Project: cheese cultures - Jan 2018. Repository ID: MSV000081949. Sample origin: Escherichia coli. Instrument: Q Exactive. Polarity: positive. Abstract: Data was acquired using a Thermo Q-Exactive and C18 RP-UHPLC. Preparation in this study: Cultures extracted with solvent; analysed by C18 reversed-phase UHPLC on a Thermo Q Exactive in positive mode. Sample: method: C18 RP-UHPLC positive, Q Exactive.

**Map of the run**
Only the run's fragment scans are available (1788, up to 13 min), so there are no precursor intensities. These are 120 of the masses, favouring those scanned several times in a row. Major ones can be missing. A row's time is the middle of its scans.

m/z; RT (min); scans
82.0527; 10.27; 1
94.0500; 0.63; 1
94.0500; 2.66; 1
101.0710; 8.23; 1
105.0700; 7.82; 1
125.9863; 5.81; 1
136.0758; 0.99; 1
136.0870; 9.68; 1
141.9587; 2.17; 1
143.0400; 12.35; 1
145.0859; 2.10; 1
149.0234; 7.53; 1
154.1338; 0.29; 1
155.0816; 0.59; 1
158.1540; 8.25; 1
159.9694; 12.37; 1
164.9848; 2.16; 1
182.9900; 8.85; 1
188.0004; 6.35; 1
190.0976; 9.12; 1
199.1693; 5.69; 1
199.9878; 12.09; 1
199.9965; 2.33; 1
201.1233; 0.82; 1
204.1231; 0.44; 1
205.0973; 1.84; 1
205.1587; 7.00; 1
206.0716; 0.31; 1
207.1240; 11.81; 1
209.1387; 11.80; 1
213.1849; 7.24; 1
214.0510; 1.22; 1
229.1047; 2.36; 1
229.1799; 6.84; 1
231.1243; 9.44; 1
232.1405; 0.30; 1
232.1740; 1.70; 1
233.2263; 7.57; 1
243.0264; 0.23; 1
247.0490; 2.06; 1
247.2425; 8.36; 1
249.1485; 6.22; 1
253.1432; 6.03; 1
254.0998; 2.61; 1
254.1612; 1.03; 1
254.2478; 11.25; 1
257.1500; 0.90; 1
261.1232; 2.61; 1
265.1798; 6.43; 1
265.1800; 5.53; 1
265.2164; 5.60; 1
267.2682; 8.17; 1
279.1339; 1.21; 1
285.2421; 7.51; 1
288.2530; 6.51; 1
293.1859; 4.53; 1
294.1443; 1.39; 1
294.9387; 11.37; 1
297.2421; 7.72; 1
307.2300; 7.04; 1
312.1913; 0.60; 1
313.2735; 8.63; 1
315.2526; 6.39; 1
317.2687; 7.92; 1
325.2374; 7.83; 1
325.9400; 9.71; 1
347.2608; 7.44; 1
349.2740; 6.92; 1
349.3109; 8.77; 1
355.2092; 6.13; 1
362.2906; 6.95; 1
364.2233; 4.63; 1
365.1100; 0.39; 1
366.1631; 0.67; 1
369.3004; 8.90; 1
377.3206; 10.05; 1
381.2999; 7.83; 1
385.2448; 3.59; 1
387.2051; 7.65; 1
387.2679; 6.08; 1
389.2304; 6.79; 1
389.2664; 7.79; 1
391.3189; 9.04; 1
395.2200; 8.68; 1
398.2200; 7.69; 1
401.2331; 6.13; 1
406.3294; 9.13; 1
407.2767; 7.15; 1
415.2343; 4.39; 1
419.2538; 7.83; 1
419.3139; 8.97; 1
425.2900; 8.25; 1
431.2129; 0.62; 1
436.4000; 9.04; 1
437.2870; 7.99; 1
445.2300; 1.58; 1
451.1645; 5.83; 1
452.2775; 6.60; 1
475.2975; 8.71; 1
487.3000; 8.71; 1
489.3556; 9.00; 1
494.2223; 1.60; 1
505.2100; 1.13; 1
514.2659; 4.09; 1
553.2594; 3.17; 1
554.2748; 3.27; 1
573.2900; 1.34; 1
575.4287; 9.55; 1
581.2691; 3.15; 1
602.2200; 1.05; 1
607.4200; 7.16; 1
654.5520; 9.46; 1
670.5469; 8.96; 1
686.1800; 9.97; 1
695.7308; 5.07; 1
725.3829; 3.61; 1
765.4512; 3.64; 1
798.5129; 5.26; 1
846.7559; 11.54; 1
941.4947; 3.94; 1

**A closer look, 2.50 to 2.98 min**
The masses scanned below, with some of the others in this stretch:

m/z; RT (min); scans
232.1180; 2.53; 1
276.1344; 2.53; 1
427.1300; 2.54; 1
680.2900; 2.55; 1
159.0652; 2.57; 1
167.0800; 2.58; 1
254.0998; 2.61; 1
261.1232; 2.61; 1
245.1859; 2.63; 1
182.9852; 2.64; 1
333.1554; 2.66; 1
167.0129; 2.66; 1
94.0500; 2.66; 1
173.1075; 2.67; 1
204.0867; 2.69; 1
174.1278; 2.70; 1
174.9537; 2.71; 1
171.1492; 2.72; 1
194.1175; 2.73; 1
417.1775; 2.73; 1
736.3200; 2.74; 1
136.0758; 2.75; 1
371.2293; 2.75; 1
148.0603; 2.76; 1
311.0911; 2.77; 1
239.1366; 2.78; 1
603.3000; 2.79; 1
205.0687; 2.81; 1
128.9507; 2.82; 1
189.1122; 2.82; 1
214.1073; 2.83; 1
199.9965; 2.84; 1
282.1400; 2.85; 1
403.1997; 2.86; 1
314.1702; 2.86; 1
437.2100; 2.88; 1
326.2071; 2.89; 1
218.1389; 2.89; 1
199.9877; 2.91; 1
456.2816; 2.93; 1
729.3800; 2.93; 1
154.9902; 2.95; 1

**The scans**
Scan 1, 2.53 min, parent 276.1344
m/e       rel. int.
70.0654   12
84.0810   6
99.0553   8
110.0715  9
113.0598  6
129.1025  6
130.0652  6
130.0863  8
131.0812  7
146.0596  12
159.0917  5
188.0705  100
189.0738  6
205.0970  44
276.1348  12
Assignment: Likely Alanyl-tryptophan, CC(N)C(=O)NC(Cc1c[nH]c2ccccc12)C(=O)O or a close isomer (C14H17N3O3, [M+H]+). Estimated probability 0.72. Class: Carboxylic acids and derivatives.
Peaks:
  276.1348 precursor
  205.0970 C11H13N2O2+ loss of C3H5NO
  188.0705 C11H10NO2+ loss of C3H8N2O
  159.0917 C10H11N2+
  146.0596 C9H8NO+
  131.0812 C5H11N2O2+
  130.0863 C6H12NO2+
  130.0652 C9H8N+
  129.1025 C6H13N2O+
  113.0598 C6H9O2+
  110.0715 C5H8N3+
  99.0553 C4H7N2O+
  84.0810 C5H10N+
  70.0654 C4H8N+

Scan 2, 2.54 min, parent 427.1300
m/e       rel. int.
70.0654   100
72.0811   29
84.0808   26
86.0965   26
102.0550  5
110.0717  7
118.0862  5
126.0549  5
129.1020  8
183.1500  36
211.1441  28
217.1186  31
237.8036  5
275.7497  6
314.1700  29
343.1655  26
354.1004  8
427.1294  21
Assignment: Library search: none. No formula scored well. By mass alone: 126.0549 C6H8NO2+, 102.0550 C4H8NO2+, 86.0965 C5H12N+, 84.0808 C5H10N+, 72.0811 C4H10N+, 70.0654 C4H8N+.

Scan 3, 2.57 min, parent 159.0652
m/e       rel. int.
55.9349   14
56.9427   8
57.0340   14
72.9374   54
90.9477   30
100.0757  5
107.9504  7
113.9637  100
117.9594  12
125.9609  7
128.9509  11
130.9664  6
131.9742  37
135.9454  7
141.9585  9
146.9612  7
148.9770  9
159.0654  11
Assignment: Best ion formula, uncertain: C7H11O4+. The call may need more than this one scan. Much of the strong signal is not assigned to this ion.

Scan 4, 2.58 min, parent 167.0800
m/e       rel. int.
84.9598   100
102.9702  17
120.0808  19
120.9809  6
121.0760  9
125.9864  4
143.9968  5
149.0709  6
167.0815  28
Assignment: Reads as inorganic or metal-containing ion. Estimated probability 0.80.

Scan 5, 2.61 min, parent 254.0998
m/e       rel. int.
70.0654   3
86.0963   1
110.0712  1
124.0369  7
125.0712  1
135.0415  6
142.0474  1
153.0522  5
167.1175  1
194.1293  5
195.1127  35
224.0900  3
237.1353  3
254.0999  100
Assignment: Ion formula C10H17NNaO5+; adduct and structure open. Another ion of the same compound would help confirm this.

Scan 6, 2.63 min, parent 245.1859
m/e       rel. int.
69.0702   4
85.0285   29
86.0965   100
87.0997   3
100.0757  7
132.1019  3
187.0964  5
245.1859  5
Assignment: Tentatively Leucylleucine, CC(C)CC(N)C(=O)NC(CC(C)C)C(=O)O or a related isomer (C12H24N2O3, [M+H]+). Estimated probability 0.56. Class: Carboxylic acids and derivatives.
Peaks:
  245.1859 precursor
  100.0757 C5H10NO+
  86.0965 C5H12N+
  85.0285 C4H5O2+
  69.0702 C5H9+

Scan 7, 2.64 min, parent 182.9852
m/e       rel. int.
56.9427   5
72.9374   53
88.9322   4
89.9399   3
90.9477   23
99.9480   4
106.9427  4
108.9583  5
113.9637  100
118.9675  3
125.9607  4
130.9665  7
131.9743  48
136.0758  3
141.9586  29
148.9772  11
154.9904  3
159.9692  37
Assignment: Reads as inorganic or metal-containing ion. Estimated probability 0.80.

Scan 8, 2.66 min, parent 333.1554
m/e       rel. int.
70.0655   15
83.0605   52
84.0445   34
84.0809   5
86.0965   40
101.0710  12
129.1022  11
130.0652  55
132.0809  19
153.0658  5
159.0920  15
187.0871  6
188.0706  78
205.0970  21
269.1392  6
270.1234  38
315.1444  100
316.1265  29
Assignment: Tentatively Glutaminyl-tryptophan, NC(=O)CCC(N)C(=O)NC(Cc1c[nH]c2ccccc12)C(=O)O or a related isomer (C16H20N4O4, [M+H]+). Estimated probability 0.65. Class: Carboxylic acids and derivatives.
Peaks:
  315.1444 C16H19N4O3+ loss of H2O
  270.1234 C15H16N3O2+ loss of CH5NO2
  269.1392 C15H17N4O+ loss of CH2O2 + H2O
  205.0970 C11H13N2O2+
  188.0706 C11H10NO2+
  187.0871 C11H11N2O+
  159.0920 C10H11N2+
  153.0658 C7H9N2O2+
  132.0809 C9H10N+
  130.0652 C9H8N+
  129.1022 C6H13N2O+
  101.0710 C4H9N2O+
  86.0965 C5H12N+
  84.0809 C5H10N+
  84.0445 C4H6NO+
  83.0605 C4H7N2+
  70.0655 C4H8N+

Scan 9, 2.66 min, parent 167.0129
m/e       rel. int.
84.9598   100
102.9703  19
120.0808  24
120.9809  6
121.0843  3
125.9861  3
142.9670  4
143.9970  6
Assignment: Likely calcium adduct ion: CaC5H7N2O2+. Estimated probability 0.86.

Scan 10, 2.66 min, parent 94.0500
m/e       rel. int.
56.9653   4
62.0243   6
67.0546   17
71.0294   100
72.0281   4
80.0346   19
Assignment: Best ion formula, uncertain: C2H8NO3+. Another ion of the same compound would help confirm this. Much of the strong signal is not assigned to this ion.

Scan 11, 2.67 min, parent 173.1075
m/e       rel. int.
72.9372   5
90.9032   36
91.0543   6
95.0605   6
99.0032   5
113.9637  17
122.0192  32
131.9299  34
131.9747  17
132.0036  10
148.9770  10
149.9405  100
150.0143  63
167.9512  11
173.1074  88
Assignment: Best ion formula, uncertain: C11H13N2+. The call may need more than this one scan. Much of the strong signal is not assigned to this ion.

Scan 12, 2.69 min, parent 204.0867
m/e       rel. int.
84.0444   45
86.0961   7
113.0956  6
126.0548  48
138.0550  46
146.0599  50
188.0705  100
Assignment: Best ion formula, uncertain: C8H14NO5+. Much of the strong signal is not assigned to this ion.

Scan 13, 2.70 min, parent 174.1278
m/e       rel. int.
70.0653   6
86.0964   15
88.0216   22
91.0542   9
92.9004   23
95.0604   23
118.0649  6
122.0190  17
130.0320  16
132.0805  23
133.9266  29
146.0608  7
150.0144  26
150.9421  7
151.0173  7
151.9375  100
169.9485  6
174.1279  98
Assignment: Best ion formula, uncertain: C12H16N+.

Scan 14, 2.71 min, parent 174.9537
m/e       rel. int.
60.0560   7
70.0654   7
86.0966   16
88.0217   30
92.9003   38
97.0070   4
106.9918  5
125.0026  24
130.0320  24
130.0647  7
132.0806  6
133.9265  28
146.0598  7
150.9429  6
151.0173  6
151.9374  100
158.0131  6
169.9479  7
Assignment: Reads as inorganic or metal-containing ion. Estimated probability 0.80.

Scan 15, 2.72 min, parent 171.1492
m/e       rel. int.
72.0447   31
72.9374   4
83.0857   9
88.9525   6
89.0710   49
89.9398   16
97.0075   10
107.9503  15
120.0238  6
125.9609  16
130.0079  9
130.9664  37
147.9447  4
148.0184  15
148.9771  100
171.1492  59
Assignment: Best ion formula, uncertain: C9H19N2O+. Much of the strong signal is not assigned to this ion.

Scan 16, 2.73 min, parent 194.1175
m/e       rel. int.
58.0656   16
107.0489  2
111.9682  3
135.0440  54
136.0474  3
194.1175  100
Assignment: Ion C11H16NO2+, likely [M]+ of C11H16NO2; structure open. Estimated probability 0.88.
Candidates for C11H16NO2 [M]+, with the chance of each:
  (4-carboxyphenyl)methyl-trimethylazanium, C[N+](C)(C)Cc1ccc(C(=O)O)cc1, p=0.57
  (3-carboxyphenyl)methyl-trimethylazanium, C[N+](C)(C)Cc1cccc(C(=O)O)c1, p=0.06
  other, p=0.37
Peaks:
  194.1175 precursor
  135.0440 C8H7O2+ loss of C3H9N
  107.0489 C7H7O+ loss of C4H9NO
  58.0656 C3H8N+

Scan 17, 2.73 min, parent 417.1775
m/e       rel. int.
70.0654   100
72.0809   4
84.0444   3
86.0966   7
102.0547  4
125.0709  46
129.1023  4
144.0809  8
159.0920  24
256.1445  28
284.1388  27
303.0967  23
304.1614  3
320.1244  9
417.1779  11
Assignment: Likely O=C(O)CC(NC(=O)C(Cc1c[nH]c2ccccc12)NC(=O)C1CCCN1)C(=O)O or a close isomer (C20H24N4O6, [M+H]+). Estimated probability 0.71. Class: Peptidomimetics.
Peaks:
  417.1779 precursor
  320.1244 C15H18N3O5+ loss of C5H7NO
  303.0967 C15H15N2O5+
  284.1388 C16H18N3O2+
  256.1445 C15H18N3O+
  159.0920 C10H11N2+
  144.0809 C10H10N+
  129.1023 C6H13N2O+
  125.0709 C6H9N2O+
  102.0547 C4H8NO2+
  86.0966 C5H12N+
  70.0654 C4H8N+

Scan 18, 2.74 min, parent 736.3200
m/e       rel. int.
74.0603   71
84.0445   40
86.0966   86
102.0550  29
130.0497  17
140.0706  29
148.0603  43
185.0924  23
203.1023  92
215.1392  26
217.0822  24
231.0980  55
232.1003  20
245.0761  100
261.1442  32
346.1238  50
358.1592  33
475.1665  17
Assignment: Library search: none. No formula scored well. By mass alone: 140.0706 C7H10NO2+, 130.0497 C5H8NO3+, 102.0550 C4H8NO2+, 86.0966 C5H12N+, 84.0445 C4H6NO+, 74.0603 C3H8NO+.

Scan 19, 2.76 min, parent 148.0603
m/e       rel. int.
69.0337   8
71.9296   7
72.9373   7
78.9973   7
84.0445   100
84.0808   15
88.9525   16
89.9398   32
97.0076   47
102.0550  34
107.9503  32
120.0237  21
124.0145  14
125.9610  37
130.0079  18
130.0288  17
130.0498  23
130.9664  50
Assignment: Likely glutamic acid, NC(CCC(=O)O)C(=O)O or a close isomer (C5H9NO4, [M+H]+). Much of the strong signal is not assigned to this ion.

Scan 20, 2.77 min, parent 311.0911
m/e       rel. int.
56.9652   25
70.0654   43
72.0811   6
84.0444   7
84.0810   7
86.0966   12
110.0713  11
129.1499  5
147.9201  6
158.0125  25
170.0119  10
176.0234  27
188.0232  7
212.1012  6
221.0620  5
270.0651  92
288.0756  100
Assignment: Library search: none. No formula scored well. By mass alone: 110.0713 C5H8N3+, 86.0966 C5H12N+, 84.0810 C5H10N+, 84.0444 C4H6NO+, 72.0811 C4H10N+, 70.0654 C4H8N+.

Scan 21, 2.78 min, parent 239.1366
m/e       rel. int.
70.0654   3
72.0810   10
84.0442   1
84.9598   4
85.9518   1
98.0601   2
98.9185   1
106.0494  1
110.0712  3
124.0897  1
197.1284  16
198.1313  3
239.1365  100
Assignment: Best ion formula, uncertain: C10H20N2NaO3+. Another ion of the same compound would help confirm this. Estimated probability 0.79.
Peaks:
  239.1365 precursor
  197.1284 C10H17N2O2+
  106.0494 C3H8NO3+
  98.0601 C5H8NO+
  84.0442 C4H6NO+
  72.0810 C4H10N+
  70.0654 C4H8N+

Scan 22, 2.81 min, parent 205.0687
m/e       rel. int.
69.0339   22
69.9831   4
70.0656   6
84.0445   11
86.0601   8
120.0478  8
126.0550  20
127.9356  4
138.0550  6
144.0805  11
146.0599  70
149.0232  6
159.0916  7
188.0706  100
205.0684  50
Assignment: Best ion formula, uncertain: C6H14NaO6+. Much of the strong signal is not assigned to this ion.

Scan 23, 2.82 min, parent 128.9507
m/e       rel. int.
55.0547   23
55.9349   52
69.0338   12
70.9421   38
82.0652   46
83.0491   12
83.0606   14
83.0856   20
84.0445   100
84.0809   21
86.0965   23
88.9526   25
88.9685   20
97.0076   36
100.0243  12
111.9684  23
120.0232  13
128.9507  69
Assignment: Reads as inorganic or metal-containing ion. A better scan would help confirm this. Estimated probability 0.78.

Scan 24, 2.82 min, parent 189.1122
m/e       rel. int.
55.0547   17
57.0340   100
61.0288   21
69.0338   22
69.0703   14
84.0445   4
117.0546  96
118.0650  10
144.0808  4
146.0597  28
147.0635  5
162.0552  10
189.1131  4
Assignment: Ion C9H17O4+, likely [M+H]+ of C9H16O4; structure open. Estimated probability 0.85.
Candidates for C9H16O4 [M+H]+, with the chance of each:
  (2-ethyl-2-methyl-1,3-dioxolan-4-yl)methyl acetate, CCC1(C)OCC(COC(C)=O)O1, p=0.15
  (5,6-dimethyl-1,4-dioxan-2-yl)methyl acetate, CC(=O)OCC1COC(C)C(C)O1, p=0.03
  other, p=0.82
Peaks:
  189.1131 precursor
  117.0546 C5H9O3+ loss of C4H8O
  69.0703 C5H9+
  69.0338 C4H5O+
  61.0288 C2H5O2+
  57.0340 C3H5O+
  55.0547 C4H7+

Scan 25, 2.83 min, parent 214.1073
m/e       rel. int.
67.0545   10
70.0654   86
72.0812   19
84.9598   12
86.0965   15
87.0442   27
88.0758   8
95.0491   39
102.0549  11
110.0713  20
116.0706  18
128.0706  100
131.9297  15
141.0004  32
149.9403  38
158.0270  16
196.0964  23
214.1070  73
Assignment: Tentatively 2-[[(2E,4E)-hexa-2,4-dienoyl]amino]-3-hydroxybutanoic acid, CC=CC=CC(=O)NC(C(=O)O)C(C)O or a related isomer (C10H15NO4, [M+H]+). Estimated probability 0.50.
Candidates for C10H15NO4 [M+H]+, with the chance of each:
  2-[[(2E,4E)-hexa-2,4-dienoyl]amino]-3-hydroxybutanoic acid, CC=CC=CC(=O)NC(C(=O)O)C(C)O, p=0.44
  2-(hexa-2,4-dienoylamino)-4-hydroxybutanoic acid, CC=CC=CC(=O)NC(CCO)C(=O)O, p=0.06
  other, p=0.50
Peaks:
  214.1070 precursor
  196.0964 C10H14NO3+ loss of H2O
  128.0706 C6H10NO2+ loss of C4H6O2
  116.0706 C5H10NO2+ loss of C5H6O2
  102.0549 C4H8NO2+
  95.0491 C6H7O+
  88.0758 C4H10NO+
  87.0442 C4H7O2+
  86.0965 C5H12N+
  72.0812 C4H10N+
  70.0654 C4H8N+
  67.0545 C5H7+

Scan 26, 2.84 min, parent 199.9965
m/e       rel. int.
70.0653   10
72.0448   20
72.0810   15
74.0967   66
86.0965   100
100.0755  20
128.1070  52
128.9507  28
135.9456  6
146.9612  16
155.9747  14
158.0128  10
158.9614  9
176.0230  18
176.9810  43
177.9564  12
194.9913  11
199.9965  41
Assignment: Reads as inorganic or metal-containing ion. A better scan would help confirm this. Estimated probability 0.78.

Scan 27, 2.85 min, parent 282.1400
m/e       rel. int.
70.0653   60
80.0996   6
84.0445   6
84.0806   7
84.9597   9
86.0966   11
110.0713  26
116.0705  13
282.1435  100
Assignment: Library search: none. No formula scored well. By mass alone: 110.0713 C5H8N3+, 70.0653 C4H8N+.

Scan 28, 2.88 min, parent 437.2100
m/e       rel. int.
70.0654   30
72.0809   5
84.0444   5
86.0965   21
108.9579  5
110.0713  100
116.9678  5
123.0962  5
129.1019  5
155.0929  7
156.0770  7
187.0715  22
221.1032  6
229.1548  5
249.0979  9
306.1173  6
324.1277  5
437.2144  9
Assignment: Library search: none. No formula scored well. By mass alone: 156.0770 C6H10N3O2+, 155.0929 C6H11N4O+, 110.0713 C5H8N3+, 86.0965 C5H12N+, 72.0809 C4H10N+, 70.0654 C4H8N+.

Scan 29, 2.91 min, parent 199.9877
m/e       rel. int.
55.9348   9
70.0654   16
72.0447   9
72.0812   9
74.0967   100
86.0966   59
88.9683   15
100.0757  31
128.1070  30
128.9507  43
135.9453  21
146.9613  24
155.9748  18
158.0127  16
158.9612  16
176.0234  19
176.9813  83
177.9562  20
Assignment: Reads as inorganic or metal-containing ion. A better scan would help confirm this. Estimated probability 0.78.

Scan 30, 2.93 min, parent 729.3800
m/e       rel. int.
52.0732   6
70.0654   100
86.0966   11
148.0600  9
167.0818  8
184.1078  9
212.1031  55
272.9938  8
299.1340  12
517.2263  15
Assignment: Ion C31H53N8O12+, likely [M+H]+ of C31H52N8O12; structure open. Estimated probability 0.85.
Peaks:
  212.1031 C9H14N3O3+
  184.1078 C8H14N3O2+
  167.0818 C8H11N2O2+
  148.0600 C5H10NO4+
  86.0966 C5H12N+
  70.0654 C4H8N+

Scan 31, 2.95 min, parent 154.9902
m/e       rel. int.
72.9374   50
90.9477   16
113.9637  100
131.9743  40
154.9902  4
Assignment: Reads as inorganic or metal-containing ion. Estimated probability 0.80.

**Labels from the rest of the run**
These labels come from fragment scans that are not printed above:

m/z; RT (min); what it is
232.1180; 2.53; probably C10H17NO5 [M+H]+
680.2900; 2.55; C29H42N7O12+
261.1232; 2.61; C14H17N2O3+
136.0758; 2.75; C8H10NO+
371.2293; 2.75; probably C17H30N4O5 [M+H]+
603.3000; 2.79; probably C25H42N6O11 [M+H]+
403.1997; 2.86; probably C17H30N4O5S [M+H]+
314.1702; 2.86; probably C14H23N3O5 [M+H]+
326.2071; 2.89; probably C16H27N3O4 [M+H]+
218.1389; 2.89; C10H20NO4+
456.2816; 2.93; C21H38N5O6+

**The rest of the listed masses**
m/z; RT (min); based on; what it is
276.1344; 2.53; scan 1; likely Alanyl-tryptophan or an isomer, C14H17N3O3 [M+H]+
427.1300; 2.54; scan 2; no label
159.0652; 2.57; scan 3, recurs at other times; tentatively C7H11O4+ (the spectrum may be mixed) (perhaps background, or a peak's tail)
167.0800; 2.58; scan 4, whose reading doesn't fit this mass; no label
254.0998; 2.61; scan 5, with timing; probably [M+Na]+ of the molecule that gives 232.1180 (C10H17NO5)
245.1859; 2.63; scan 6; tentatively Leucylleucine or an isomer, C12H24N2O3 [M+H]+
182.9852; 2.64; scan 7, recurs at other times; probably an inorganic or metal-containing ion (perhaps background, or a peak's tail)
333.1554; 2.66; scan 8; tentatively Glutaminyl-tryptophan or an isomer, C16H20N4O4 [M+H]+
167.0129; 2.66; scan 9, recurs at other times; probably a calcium adduct ion (perhaps background, or a peak's tail)
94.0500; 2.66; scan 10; tentatively C2H8NO3+ (the spectrum may be mixed)
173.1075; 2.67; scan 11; tentatively C11H13N2+ (the spectrum may be mixed)
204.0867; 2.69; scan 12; tentatively C8H14NO5+ (the spectrum may be mixed)
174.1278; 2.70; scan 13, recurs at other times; tentatively C12H16N+ (perhaps background, or a peak's tail)
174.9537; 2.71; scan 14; probably an inorganic or metal-containing ion
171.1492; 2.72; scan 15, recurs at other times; tentatively C9H19N2O+ (the spectrum may be mixed) (perhaps background, or a peak's tail)
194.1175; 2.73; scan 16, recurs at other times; probably C11H16NO2 [M]+ (perhaps background, or a peak's tail)
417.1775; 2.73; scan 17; likely O=C(O)CC(NC(=O)C(Cc1c[nH]c2ccccc12)NC(=O)C1CCCN1)C(=O)O or an isomer, C20H24N4O6 [M+H]+
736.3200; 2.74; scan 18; no label
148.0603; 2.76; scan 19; likely glutamic acid or an isomer, C5H9NO4 [M+H]+ (the spectrum may be mixed)
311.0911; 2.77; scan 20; no label
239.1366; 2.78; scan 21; tentatively C10H20N2NaO3+
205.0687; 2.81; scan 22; tentatively C6H14NaO6+ (the spectrum may be mixed)
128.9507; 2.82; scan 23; probably an inorganic or metal-containing ion
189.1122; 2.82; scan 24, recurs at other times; probably C9H16O4 [M+H]+ (perhaps background, or a peak's tail)
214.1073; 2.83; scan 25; tentatively 2-[[(2E,4E)-hexa-2,4-dienoyl]amino]-3-hydroxybutanoic acid or an isomer, C10H15NO4 [M+H]+
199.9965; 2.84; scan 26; probably an inorganic or metal-containing ion
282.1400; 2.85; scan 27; no label
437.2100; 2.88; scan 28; no label
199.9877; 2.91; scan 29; probably an inorganic or metal-containing ion
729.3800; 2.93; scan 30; probably C31H52N8O12 [M+H]+
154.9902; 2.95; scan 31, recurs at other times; probably an inorganic or metal-containing ion (perhaps background, or a peak's tail)

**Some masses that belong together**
- At 2.53 min, 2 masses probably come from one molecule, C10H17NO5: 232.1180 [M+H]+ and 254.0998 [M+Na]+.